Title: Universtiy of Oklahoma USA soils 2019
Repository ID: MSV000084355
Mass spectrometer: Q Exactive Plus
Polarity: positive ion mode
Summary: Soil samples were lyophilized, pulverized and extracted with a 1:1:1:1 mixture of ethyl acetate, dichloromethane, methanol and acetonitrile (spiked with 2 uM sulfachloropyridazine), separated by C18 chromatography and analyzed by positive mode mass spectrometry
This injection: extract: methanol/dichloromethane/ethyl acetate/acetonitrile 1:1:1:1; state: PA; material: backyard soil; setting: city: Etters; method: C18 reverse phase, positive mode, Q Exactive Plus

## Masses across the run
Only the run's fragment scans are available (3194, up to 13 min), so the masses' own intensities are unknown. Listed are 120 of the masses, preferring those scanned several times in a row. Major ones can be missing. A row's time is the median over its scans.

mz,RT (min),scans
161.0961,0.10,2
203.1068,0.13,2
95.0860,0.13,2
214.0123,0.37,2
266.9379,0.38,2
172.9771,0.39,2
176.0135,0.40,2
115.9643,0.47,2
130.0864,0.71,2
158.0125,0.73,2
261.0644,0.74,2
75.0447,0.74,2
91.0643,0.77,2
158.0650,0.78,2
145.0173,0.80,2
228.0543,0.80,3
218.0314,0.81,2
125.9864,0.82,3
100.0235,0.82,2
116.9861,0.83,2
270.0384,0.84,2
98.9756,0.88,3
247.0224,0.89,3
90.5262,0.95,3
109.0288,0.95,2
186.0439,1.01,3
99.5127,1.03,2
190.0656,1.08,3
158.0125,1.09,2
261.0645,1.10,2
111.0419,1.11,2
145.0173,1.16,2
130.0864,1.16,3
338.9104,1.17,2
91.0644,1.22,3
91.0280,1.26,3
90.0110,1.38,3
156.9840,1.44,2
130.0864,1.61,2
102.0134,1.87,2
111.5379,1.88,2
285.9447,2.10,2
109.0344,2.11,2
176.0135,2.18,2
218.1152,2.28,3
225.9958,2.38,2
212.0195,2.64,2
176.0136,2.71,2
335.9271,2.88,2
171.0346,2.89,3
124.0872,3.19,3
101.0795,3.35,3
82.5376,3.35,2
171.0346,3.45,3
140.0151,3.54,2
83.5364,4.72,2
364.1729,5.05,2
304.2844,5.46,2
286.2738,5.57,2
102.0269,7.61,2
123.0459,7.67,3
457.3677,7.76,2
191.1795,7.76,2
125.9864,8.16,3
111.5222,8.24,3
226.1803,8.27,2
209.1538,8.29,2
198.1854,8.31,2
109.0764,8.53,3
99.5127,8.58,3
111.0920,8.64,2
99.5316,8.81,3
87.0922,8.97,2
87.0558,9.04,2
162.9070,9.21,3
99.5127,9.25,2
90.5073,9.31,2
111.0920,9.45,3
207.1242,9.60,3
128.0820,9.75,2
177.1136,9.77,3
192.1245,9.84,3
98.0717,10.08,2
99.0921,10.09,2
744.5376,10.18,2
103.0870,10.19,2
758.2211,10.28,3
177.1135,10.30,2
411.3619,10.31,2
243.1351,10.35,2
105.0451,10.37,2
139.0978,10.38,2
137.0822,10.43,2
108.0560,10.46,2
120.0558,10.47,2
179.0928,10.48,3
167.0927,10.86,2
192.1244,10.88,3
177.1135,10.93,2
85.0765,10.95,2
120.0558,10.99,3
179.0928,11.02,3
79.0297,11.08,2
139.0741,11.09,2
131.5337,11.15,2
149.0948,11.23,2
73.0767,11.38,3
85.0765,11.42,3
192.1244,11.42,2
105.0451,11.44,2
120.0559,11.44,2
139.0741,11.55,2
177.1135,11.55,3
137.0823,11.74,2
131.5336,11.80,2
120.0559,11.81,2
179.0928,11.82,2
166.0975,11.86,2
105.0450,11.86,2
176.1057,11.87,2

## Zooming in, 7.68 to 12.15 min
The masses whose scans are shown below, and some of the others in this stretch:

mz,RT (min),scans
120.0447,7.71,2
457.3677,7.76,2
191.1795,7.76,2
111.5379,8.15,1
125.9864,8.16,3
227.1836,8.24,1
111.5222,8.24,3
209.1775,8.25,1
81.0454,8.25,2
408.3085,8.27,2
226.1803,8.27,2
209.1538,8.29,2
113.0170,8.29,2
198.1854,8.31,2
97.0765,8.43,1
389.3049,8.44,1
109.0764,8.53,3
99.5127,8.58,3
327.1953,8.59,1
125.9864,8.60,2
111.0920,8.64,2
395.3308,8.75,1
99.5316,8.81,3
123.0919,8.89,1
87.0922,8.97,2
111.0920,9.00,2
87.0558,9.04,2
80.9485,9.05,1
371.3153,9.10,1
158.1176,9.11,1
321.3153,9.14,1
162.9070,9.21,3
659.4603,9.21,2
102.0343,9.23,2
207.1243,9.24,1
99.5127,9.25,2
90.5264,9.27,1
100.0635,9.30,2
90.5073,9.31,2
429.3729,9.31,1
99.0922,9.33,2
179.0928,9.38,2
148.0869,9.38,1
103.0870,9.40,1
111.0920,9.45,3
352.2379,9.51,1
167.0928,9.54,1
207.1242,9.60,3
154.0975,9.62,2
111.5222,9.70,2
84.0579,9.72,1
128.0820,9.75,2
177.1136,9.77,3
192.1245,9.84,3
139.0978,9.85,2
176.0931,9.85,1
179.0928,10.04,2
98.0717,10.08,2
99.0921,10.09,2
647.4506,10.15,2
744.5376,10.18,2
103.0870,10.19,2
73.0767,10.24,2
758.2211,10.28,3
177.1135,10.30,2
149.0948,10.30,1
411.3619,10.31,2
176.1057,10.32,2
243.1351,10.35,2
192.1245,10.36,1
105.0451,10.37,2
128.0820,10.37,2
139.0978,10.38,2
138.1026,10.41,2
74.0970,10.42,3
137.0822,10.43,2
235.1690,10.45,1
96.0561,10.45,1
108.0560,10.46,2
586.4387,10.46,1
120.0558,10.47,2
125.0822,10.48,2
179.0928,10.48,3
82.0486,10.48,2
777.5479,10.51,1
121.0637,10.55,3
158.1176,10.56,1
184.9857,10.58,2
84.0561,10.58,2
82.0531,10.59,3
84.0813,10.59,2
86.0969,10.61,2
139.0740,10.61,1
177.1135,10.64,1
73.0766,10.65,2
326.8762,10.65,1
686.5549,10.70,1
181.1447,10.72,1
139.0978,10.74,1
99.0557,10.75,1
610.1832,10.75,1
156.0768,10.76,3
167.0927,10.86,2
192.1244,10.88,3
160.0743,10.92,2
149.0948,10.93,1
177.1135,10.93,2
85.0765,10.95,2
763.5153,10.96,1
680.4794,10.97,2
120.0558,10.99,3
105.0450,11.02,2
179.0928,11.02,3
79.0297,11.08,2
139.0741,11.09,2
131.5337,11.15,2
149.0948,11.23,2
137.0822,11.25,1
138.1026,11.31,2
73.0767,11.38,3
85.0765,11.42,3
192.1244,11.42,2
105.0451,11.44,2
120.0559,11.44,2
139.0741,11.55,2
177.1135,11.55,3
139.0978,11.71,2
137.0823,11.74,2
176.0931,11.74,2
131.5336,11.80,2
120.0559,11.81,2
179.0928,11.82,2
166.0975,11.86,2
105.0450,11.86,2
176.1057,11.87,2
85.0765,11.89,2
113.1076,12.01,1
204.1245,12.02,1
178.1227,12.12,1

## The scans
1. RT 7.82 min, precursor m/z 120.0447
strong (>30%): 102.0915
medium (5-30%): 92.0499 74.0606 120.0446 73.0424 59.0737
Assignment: Best ion formula, uncertain: C7H6NO+. May be an in-source fragment.

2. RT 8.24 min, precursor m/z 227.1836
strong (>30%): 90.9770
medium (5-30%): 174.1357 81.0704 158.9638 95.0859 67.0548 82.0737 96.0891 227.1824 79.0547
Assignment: Composition C13H24NO2+; not identified further. What was isolated is the M+1 isotope of that ion.

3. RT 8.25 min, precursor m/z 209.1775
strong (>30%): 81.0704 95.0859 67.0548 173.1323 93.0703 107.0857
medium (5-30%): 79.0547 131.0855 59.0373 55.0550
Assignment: No confident formula. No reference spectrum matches.

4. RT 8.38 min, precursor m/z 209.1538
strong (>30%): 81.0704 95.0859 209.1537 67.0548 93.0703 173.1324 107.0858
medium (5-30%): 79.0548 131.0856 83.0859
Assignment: Composition C13H21O2+; not identified further.
Assigned peaks:
67.0548: C5H7+
79.0548: C6H7+
81.0704: C6H9+
83.0859: C6H11+
93.0703: C7H9+
95.0859: C7H11+
107.0858: C8H11+
131.0856: C10H11+
173.1324: C13H17+
209.1537: C13H21O2+ precursor

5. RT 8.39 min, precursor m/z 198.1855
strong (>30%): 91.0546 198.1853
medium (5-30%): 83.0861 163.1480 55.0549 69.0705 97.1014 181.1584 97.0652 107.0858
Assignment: Composition C12H24NO+; not identified further. Class: Fatty Acyls.
Candidates for C12H25NO2 [M+H-H2O]+, with the chance of each:
3-hydroxydodecanamide, CCCCCCCCCC(O)CC(N)=O (7%)
CCCCCCC(O)CCCCC(N)=O (in silico) (3%)
other (90%)
Assigned peaks:
55.0549: C4H7+
69.0705: C5H9+
83.0861: C6H11+
91.0546: C7H7+
97.0652: C6H9O+
97.1014: C7H13+
107.0858: C8H11+
163.1480: C12H19+
181.1584: C12H21O+
198.1853: C12H24NO+ precursor

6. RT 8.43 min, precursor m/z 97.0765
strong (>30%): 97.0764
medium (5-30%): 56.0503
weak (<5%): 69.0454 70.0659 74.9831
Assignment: Composition C5H9N2+; not identified further.
Assigned peaks:
56.0503: C3H6N+
69.0454: C3H5N2+
70.0659: C4H8N+
97.0764: C5H9N2+ precursor

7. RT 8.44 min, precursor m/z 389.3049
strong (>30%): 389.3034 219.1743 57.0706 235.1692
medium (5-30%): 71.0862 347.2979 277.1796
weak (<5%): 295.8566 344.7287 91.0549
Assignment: Composition C25H41O3+; not identified further.
Assigned peaks:
57.0706: C4H9+
71.0862: C5H11+
91.0549: C7H7+
219.1743: C15H23O+
235.1692: C15H23O2+
277.1796: C17H25O3+
389.3034: C25H41O3+ precursor

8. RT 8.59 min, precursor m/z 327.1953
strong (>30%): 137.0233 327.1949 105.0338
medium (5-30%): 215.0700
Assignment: C21H26O3, seen as [M+H]+. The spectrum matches Octabenzone, CCCCCCCCOc1ccc(C(=O)c2ccccc2)c(O)c1 (MSI level 2).
Assigned peaks:
105.0338: C7H5O+ benzoyl
137.0233: C7H5O3+
215.0700: C13H11O3+ from *Oc1ccc(C(=O)c2ccccc2)c(O)c1
327.1949: C21H27O3+ precursor

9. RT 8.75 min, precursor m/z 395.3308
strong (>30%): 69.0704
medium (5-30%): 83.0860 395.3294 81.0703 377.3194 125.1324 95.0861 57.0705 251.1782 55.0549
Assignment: Composition C28H43O+; not identified further.
Assigned peaks:
55.0549: C4H7+
57.0705: C4H9+
69.0704: C5H9+
81.0703: C6H9+
83.0860: C6H11+
95.0861: C7H11+
125.1324: C9H17+
377.3194: C28H41+
395.3294: C28H43O+ precursor

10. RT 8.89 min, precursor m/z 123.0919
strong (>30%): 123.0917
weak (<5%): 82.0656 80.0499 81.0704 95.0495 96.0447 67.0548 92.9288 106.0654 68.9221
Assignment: Composition C7H11N2+; not identified further.
Assigned peaks:
67.0548: C5H7+
80.0499: C5H6N+
81.0704: C6H9+
82.0656: C5H8N+
106.0654: C7H8N+
123.0917: C7H11N2+ precursor

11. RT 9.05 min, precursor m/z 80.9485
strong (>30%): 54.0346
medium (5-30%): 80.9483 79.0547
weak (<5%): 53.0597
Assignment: No confident formula. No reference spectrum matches.

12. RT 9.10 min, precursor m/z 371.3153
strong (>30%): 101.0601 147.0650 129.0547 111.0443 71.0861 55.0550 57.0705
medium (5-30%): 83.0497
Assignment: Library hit: Di(2-ethylhexyl) adipate; C22H42O4; [M+H]+; CCCCC(CC)COC(=O)CCCCC(=O)OCC(CC)CCCC. Regioisomers cannot be ruled out by MS2.
Assigned peaks:
55.0550: C4H7+
57.0705: C4H9+ from *CCCC
71.0861: C5H11+
83.0497: C5H7O+
101.0601: C5H9O2+
111.0443: C6H7O2+
129.0547: C6H9O3+
147.0650: C6H11O4+

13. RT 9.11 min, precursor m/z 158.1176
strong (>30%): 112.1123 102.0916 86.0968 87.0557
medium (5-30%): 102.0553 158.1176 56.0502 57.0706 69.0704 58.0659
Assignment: C8H16NO2+; most likely C8H15NO2 as [M+H]+. No structure assigned.
Assigned peaks:
56.0502: C3H6N+
57.0706: C4H9+
58.0659: C3H8N+
69.0704: C5H9+
86.0968: C5H12N+
102.0553: C4H8NO2+
102.0916: C5H12NO+
112.1123: C7H14N+
158.1176: C8H16NO2+ precursor

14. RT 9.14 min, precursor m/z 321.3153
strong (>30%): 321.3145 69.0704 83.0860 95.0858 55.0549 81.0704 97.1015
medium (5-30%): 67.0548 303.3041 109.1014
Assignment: Composition C22H41O+; not identified further.
Assigned peaks:
55.0549: C4H7+
67.0548: C5H7+
69.0704: C5H9+
81.0704: C6H9+
83.0860: C6H11+
95.0858: C7H11+
97.1015: C7H13+
109.1014: C8H13+
303.3041: C22H39+
321.3145: C22H41O+ precursor

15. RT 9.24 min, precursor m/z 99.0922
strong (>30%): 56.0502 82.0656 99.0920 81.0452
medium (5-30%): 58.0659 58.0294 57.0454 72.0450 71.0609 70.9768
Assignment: Composition C5H11N2+; not identified further.
Assigned peaks:
56.0502: C3H6N+
57.0454: C2H5N2+
58.0659: C3H8N+
71.0609: C3H7N2+
82.0656: C5H8N+
99.0920: C5H11N2+ precursor

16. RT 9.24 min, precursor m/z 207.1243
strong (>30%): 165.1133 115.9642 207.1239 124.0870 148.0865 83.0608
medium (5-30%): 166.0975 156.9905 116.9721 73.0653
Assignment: Composition C10H15N4O+; not identified further.
Assigned peaks:
73.0653: C4H9O+
83.0608: C4H7N2+
124.0870: C6H10N3+
148.0865: C8H10N3+
165.1133: C8H13N4+
166.0975: C8H12N3O+
207.1239: C10H15N4O+ precursor

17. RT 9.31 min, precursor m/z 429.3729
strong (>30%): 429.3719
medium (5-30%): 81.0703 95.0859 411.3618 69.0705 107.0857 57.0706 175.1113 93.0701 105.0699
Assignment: C29H49O2+; most likely C29H48O2 as [M+H]+. No structure assigned.
Candidates for C29H48O2 [M+H]+, with the chance of each:
CCC(CCC(C)C1CCC2C3C(=O)C=C4CC(O)CCC4(C)C3CCC12C)C(C)C (46%)
Stigmastane-3,6-dione, CCC(CCC(C)C1CCC2C3CC(=O)C4CC(=O)CCC4(C)C3CCC12C)C(C)C (8%)
CCC(CCC(C)C1CCC2C3C(C=O)=C4CC(O)CCC4(C)C3CCC12C)C(C)C (4%)
CCC(CCC(C)C1CCC2C3C(=O)C(=O)C4CCCCC4(C)C3CCC12C)C(C)C (3%)
other (39%)
Assigned peaks:
57.0706: C4H9+
69.0705: C5H9+
81.0703: C6H9+
93.0701: C7H9+
95.0859: C7H11+
105.0699: C8H9+
107.0857: C8H11+
175.1113: C12H15O+
411.3618: C29H47O+
429.3719: C29H49O2+ precursor

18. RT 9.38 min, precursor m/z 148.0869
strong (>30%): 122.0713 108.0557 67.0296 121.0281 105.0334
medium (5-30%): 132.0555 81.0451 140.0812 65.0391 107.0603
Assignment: Best ion formula, uncertain: C8H10N3+.
Assigned peaks:
65.0391: C5H5+
67.0296: C3H3N2+
81.0451: C4H5N2+
107.0603: C6H7N2+
108.0557: C5H6N3+
122.0713: C6H8N3+
132.0555: C7H6N3+

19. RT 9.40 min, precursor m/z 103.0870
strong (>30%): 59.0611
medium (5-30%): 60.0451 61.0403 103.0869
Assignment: C4H11N2O+; most likely C4H10N2O as [M+H]+. No structure assigned.
Candidates for C4H10N2O [M+H]+, with the chance of each:
2,5-dimethyl-1,3,4-oxadiazolidine, CC1NNC(C)O1 (9%)
3,5-dimethyl-1,2,4-oxadiazolidine, CC1NOC(C)N1 (3%)
other (88%)
Assigned peaks:
59.0611: C2H7N2+
60.0451: C2H6NO+
103.0869: C4H11N2O+ precursor

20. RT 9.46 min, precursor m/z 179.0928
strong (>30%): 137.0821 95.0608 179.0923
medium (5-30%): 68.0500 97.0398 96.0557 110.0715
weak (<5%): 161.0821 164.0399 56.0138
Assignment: Composition C8H11N4O+; not identified further.
Assigned peaks:
56.0138: C2H2NO+
68.0500: C4H6N+
95.0608: C5H7N2+
96.0557: C4H6N3+
97.0398: C4H5N2O+
110.0715: C5H8N3+
137.0821: C6H9N4+
161.0821: C8H9N4+
179.0923: C8H11N4O+ precursor

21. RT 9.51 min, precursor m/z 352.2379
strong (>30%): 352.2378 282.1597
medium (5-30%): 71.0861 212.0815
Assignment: Level 2: C22H29N3O | [M+H]+ | CCC(C)(C)c1cc(-n2nc3ccccc3n2)c(O)c(C(C)(C)CC)c1.
Assigned peaks:
71.0861: C5H11+ from *C(C)(C)CC
212.0815: C12H10N3O+
282.1597: C17H20N3O+
352.2378: C22H30N3O+ precursor

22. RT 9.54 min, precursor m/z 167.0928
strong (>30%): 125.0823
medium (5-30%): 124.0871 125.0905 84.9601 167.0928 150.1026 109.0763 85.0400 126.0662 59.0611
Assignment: C7H11N4O+; most likely C7H10N4O as [M+H]+. No structure assigned.
Candidates for C7H10N4O [M+H]+, with the chance of each:
CC(=O)Nc1nc(C)nc(C)n1 (in silico) (12%)
CC(=O)Nc1nnc(C)c(C)n1 (in silico) (4%)
other (84%)
Assigned peaks:
59.0611: C2H7N2+
85.0400: C3H5N2O+
109.0763: C6H9N2+
124.0871: C6H10N3+
125.0823: C5H9N4+
126.0662: C5H8N3O+
167.0928: C7H11N4O+ precursor

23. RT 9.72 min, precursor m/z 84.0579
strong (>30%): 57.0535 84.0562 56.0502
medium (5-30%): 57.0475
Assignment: Precursor loses HCN to 57.0475. Low-mass fragments fit 56.0502 C3H6N+. No confident formula. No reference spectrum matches.

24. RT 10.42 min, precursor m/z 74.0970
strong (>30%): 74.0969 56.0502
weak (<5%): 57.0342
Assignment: Best ion formula, uncertain: C4H12N+.

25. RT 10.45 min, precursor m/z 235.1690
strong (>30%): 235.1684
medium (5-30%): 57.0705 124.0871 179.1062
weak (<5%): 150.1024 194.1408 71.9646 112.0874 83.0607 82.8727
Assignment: Likely 3,5-Ditert-butyl-4-hydroxybenzaldehyde, CC(C)(C)c1cc(C=O)cc(C(C)(C)C)c1O (C15H22O2, [M+H]+).
Candidates for C15H22O2 [M+H]+, with the chance of each:
3,5-Ditert-butyl-4-hydroxybenzaldehyde, CC(C)(C)c1cc(C=O)cc(C(C)(C)C)c1O (74%)
3,5-Di-tert-butylsalicylaldehyde, CC(C)(C)c1cc(C=O)c(O)c(C(C)(C)C)c1 (8%)
other (18%)
Assigned peaks:
57.0705: C4H9+ from *C(C)(C)C
179.1062: C11H15O2+ from *c1cc(C=O)cc(C(C)(C)C)c1O
235.1684: C15H23O2+ precursor

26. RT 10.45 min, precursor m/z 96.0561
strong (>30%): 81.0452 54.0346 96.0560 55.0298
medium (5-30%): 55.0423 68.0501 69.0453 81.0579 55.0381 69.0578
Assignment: Best ion formula, uncertain: C4H6N3+.
Candidates for C4H5N3 [M+H]+, with the chance of each:
2-aminopyrimidine, Nc1ncccn1 (14%)
other (86%)
Assigned peaks:
54.0346: C3H4N+
55.0298: C2H3N2+
69.0453: C3H5N2+
96.0560: C4H6N3+ precursor

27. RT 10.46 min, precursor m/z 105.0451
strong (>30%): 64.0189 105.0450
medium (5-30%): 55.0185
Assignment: Best ion formula, uncertain: C6H5N2+. A better scan would help confirm this.
Assigned peaks:
64.0189: C4H2N+
105.0450: C6H5N2+ precursor

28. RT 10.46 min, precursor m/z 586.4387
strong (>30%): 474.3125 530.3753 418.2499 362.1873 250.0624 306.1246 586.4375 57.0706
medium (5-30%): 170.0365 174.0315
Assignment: C36H61NO3P+; most likely C36H60NO3P as [M+H]+. No structure assigned.
Candidates for C36H60NO3P [M+H]+, with the chance of each:
CCCCN(CCCC)P(=O)(Oc1ccc(C(C)(C)C)cc1C(C)(C)C)Oc1ccc(C(C)(C)C)cc1C(C)(C)C (in silico) (11%)
CC(C)(C)c1cc(C(C)(C)C)c(OP(N)(=O)Oc2c(C(C)(C)C)cc(C(C)(C)C)cc2C(C)(C)C)c(C(C)(C)C)c1 (in silico) (3%)
other (86%)
Assigned peaks:
57.0706: C4H9+
174.0315: C6H9NO3P+
250.0624: C12H13NO3P+
306.1246: C16H21NO3P+
362.1873: C20H29NO3P+
418.2499: C24H37NO3P+
474.3125: C28H45NO3P+
530.3753: C32H53NO3P+
586.4375: C36H61NO3P+ precursor

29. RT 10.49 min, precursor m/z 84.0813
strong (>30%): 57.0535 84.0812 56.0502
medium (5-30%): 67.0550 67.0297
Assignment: C5H10N+; most likely C5H9N as [M+H]+. No structure assigned.

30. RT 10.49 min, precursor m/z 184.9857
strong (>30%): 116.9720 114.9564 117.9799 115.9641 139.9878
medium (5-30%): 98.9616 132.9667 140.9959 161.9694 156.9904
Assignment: Reads as inorganic or metal-containing ion.

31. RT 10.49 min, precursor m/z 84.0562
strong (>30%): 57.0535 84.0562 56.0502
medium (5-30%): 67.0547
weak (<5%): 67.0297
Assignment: Low-mass fragments fit 67.0547 C5H7+, 56.0502 C3H6N+. No confident formula. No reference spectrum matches.

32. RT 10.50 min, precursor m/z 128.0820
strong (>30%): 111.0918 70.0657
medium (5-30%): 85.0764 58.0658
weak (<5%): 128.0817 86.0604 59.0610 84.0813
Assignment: Best ion formula, uncertain: C5H10N3O+. Much of the strong signal is not assigned to this ion.

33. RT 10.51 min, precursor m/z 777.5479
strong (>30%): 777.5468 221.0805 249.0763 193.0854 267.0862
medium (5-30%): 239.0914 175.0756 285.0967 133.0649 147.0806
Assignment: No confident formula. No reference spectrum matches.

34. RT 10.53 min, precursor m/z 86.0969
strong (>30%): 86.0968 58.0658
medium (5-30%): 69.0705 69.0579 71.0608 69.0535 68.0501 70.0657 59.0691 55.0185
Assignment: C5H12N+; most likely C5H11N as [M+H]+. No structure assigned.
Assigned peaks:
58.0658: C3H8N+
69.0705: C5H9+
70.0657: C4H8N+
86.0968: C5H12N+ precursor

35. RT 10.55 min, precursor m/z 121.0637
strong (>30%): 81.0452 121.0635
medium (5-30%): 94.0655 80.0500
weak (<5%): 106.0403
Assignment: Low-mass fragments fit 81.0452 C4H5N2+, 80.0500 C5H6N+. No confident formula. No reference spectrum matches.

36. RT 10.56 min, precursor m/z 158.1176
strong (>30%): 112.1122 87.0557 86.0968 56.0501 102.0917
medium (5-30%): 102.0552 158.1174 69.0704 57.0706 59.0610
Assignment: C8H16NO2+; most likely C8H15NO2 as [M+H]+. No structure assigned.
Candidates for C8H15NO2 [M+H]+, with the chance of each:
2-(ethenylamino)-4-methylpentanoic acid, C=CNC(CC(C)C)C(=O)O (13%)
2-methyl-4-(2-methylpropyl)-1,3-oxazolidin-5-one, CC(C)CC1NC(C)OC1=O (4%)
other (83%)
Assigned peaks:
56.0501: C3H6N+
57.0706: C4H9+
69.0704: C5H9+
86.0968: C5H12N+
102.0552: C4H8NO2+
102.0917: C5H12NO+
112.1122: C7H14N+
158.1174: C8H16NO2+ precursor

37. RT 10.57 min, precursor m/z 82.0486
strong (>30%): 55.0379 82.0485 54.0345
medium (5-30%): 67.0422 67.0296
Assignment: Precursor loses HCN to 55.0379. No confident formula. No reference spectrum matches.

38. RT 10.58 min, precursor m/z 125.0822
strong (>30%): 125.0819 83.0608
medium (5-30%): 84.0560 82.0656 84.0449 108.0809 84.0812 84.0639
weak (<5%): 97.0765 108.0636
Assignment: Low-mass fragments fit 108.0809 C7H10N+, 97.0765 C5H9N2+, 84.0812 C5H10N+, 84.0449 C4H6NO+, 83.0608 C4H7N2+, 82.0656 C5H8N+. Formula candidates: C5H9N4+ 0.44. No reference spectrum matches.

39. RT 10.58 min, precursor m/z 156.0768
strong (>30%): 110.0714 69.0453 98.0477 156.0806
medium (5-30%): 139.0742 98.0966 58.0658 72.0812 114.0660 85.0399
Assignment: Likely histidine, NC(Cc1c[nH]cn1)C(=O)O (C6H9N3O2, [M+H]+).
Candidates for C6H9N3O2 [M+H]+, with the chance of each:
histidine, NC(Cc1c[nH]cn1)C(=O)O (76%)
other (24%)
Assigned peaks:
58.0658: C3H8N+
69.0453: C3H5N2+
72.0812: C4H10N+
85.0399: C3H5N2O+
110.0714: C5H8N3+ histidine immonium
114.0660: C4H8N3O+
139.0742: C6H9N3O+•

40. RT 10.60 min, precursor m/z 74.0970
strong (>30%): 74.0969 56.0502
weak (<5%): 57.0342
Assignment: Best ion formula, uncertain: C4H12N+.

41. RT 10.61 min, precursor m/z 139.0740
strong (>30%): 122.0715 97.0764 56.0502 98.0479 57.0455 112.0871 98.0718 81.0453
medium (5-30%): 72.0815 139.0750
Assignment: Low-mass fragments fit 122.0715 C6H8N3+, 97.0764 C5H9N2+, 81.0453 C4H5N2+, 72.0815 C4H10N+. No confident formula. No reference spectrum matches.

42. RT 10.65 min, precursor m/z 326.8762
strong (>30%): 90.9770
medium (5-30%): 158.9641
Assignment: Likely salt cluster ion: C2H4O4Cl2F3Na3K+.

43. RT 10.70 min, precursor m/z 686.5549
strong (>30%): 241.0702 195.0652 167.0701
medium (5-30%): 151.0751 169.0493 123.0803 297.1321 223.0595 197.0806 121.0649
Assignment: Best ion formula, uncertain: C39H76NO8+.
Assigned peaks:
121.0649: C8H9O+
123.0803: C8H11O+
151.0751: C9H11O2+
167.0701: C9H11O3+
169.0493: C8H9O4+
195.0652: C10H11O4+
197.0806: C10H13O4+
223.0595: C11H11O5+
241.0702: C11H13O6+

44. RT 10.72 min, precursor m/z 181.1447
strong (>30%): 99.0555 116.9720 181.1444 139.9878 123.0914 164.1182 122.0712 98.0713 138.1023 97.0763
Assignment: Best ion formula, uncertain: C9H17N4+.
Assigned peaks:
97.0763: C5H9N2+
98.0713: C4H8N3+
122.0712: C6H8N3+
123.0914: C7H11N2+
138.1023: C7H12N3+
164.1182: C9H14N3+
181.1444: C9H17N4+ precursor

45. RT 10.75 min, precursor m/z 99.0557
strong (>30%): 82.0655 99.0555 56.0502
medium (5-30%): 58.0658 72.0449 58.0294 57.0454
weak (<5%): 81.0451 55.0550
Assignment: C4H7N2O+; most likely C4H6N2O as [M+H]+. No structure assigned.

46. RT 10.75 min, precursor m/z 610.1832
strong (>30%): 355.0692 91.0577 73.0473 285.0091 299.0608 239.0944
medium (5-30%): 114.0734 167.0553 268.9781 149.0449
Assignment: Reads as siloxane background ion.

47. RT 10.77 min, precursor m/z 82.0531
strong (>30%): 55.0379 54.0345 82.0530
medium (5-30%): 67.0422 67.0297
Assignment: Low-mass fragments fit 67.0297 C3H3N2+, 54.0345 C3H4N+. No confident formula. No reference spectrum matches.

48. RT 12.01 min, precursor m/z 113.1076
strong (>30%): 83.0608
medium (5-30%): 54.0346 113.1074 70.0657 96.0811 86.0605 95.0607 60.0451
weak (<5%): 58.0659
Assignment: C6H13N2+; most likely C6H12N2 as [M+H]+. No structure assigned.
Assigned peaks:
54.0346: C3H4N+
58.0659: C3H8N+
70.0657: C4H8N+
83.0608: C4H7N2+
96.0811: C6H10N+
113.1074: C6H13N2+ precursor

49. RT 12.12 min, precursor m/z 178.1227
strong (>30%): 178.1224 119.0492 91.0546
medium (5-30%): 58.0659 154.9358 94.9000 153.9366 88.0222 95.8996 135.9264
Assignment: C11H16NO+; most likely C11H15NO as [M+H]+. No structure assigned. A better scan would help confirm this.
Assigned peaks:
58.0659: C3H8N+
91.0546: C7H7+
119.0492: C8H7O+
178.1224: C11H16NO+ precursor

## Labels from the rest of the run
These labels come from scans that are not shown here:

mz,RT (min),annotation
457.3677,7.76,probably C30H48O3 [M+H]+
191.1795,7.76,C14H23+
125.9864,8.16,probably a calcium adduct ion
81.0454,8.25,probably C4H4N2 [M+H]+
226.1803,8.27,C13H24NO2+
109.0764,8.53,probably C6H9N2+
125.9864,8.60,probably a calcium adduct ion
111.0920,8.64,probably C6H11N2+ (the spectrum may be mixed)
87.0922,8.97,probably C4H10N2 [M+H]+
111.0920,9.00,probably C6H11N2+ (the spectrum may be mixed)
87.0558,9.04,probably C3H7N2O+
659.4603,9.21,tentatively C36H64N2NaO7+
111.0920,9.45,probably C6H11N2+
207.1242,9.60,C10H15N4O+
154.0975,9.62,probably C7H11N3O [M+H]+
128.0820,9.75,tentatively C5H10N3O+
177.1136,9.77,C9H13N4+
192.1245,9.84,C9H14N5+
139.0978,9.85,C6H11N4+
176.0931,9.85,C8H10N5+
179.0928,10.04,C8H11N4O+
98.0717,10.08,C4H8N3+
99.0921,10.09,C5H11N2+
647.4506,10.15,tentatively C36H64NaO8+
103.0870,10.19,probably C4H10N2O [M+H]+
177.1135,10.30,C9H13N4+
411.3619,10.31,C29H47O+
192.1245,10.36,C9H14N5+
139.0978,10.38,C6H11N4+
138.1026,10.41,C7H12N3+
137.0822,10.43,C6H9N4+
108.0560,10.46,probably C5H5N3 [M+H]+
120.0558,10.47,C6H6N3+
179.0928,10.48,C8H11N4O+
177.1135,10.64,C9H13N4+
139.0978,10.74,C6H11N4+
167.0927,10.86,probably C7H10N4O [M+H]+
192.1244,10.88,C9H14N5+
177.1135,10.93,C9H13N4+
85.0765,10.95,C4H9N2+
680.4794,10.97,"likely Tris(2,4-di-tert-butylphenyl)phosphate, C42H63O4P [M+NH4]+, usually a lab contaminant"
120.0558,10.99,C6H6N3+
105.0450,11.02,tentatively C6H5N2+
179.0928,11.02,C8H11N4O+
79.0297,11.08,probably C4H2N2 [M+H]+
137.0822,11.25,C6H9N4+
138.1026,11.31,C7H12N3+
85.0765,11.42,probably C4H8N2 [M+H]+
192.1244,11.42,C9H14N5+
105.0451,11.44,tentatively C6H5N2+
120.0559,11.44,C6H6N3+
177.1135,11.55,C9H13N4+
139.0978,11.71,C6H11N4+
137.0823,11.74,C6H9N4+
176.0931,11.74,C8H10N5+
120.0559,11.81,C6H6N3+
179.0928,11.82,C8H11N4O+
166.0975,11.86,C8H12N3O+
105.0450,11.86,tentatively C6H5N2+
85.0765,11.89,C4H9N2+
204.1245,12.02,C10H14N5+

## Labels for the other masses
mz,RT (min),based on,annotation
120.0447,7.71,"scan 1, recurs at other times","tentatively C7H6NO+ (perhaps background, or a peak's tail)"
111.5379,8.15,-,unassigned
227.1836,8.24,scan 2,perhaps an isotope peak of C13H24NO2+
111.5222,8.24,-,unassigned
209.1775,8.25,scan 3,unassigned
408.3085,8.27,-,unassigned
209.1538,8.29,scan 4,C13H21O2+
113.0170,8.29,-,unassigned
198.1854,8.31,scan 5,C12H24NO+
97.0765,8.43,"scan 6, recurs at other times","C5H9N2+ (perhaps background, or a peak's tail)"
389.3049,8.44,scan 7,C25H41O3+
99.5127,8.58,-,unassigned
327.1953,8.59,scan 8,"putatively Octabenzone, C21H26O3 [M+H]+, usually a lab contaminant"
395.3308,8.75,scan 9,C28H43O+
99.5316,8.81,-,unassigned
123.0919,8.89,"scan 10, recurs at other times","C7H11N2+ (perhaps background, or a peak's tail)"
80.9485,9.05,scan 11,unassigned
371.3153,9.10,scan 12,"putatively Di(2-ethylhexyl) adipate, C22H42O4 [M+H]+, usually a lab contaminant"
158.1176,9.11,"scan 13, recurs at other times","probably C8H15NO2 [M+H]+ (perhaps background, or a peak's tail)"
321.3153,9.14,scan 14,C22H41O+
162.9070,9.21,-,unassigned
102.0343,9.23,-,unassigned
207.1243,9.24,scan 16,C10H15N4O+
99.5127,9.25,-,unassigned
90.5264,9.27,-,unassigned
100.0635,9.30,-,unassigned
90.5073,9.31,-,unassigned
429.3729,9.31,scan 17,probably C29H48O2 [M+H]+
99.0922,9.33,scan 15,C5H11N2+
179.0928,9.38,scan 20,C8H11N4O+
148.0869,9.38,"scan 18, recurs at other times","tentatively C8H10N3+ (perhaps background, or a peak's tail)"
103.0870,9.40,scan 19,probably C4H10N2O [M+H]+
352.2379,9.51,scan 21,"putatively CCC(C)(C)c1cc(-n2nc3ccccc3n2)c(O)c(C(C)(C)CC)c1, C22H29N3O [M+H]+, usually a lab contaminant"
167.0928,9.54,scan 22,probably C7H10N4O [M+H]+
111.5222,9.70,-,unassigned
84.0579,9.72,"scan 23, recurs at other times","unassigned (perhaps background, or a peak's tail)"
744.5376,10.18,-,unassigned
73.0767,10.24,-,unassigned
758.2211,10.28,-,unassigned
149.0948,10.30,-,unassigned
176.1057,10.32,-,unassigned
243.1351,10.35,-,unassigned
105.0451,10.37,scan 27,tentatively C6H5N2+
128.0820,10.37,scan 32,tentatively C5H10N3O+ (the spectrum may be mixed)
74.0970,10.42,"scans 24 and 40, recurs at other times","tentatively C4H12N+ (perhaps background, or a peak's tail)"
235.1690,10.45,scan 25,"likely 3,5-Ditert-butyl-4-hydroxybenzaldehyde, C15H22O2 [M+H]+, usually a lab contaminant"
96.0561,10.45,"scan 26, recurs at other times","tentatively C4H6N3+ (perhaps background, or a peak's tail)"
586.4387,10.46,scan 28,probably C36H60NO3P [M+H]+
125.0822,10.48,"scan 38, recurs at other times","unassigned (perhaps background, or a peak's tail)"
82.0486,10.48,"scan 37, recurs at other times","unassigned (perhaps background, or a peak's tail)"
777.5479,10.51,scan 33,unassigned
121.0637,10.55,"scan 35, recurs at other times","unassigned (perhaps background, or a peak's tail)"
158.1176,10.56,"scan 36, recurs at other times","probably C8H15NO2 [M+H]+ (perhaps background, or a peak's tail)"
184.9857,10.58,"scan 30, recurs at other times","probably an inorganic or metal-containing ion (perhaps background, or a peak's tail)"
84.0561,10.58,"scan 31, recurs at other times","unassigned (perhaps background, or a peak's tail)"
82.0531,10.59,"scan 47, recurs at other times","unassigned (perhaps background, or a peak's tail)"
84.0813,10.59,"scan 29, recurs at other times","probably C5H9N [M+H]+ (perhaps background, or a peak's tail)"
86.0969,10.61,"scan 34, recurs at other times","probably C5H11N [M+H]+ (perhaps background, or a peak's tail)"
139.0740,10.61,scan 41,unassigned
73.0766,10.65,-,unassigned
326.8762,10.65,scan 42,probably a salt cluster ion
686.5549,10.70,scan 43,tentatively C39H76NO8+
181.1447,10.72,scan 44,tentatively C9H17N4+
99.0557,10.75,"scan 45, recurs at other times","probably C4H6N2O [M+H]+ (perhaps background, or a peak's tail)"
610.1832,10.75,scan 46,probably a siloxane background ion
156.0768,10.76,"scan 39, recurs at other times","likely histidine, C6H9N3O2 [M+H]+ (perhaps background, or a peak's tail)"
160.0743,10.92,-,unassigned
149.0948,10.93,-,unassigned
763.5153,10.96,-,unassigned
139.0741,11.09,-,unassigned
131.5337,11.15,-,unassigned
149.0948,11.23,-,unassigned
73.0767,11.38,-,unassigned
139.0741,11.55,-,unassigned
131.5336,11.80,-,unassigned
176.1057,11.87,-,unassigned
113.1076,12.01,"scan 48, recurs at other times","probably C6H12N2 [M+H]+ (perhaps background, or a peak's tail)"
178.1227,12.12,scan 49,probably C11H15NO [M+H]+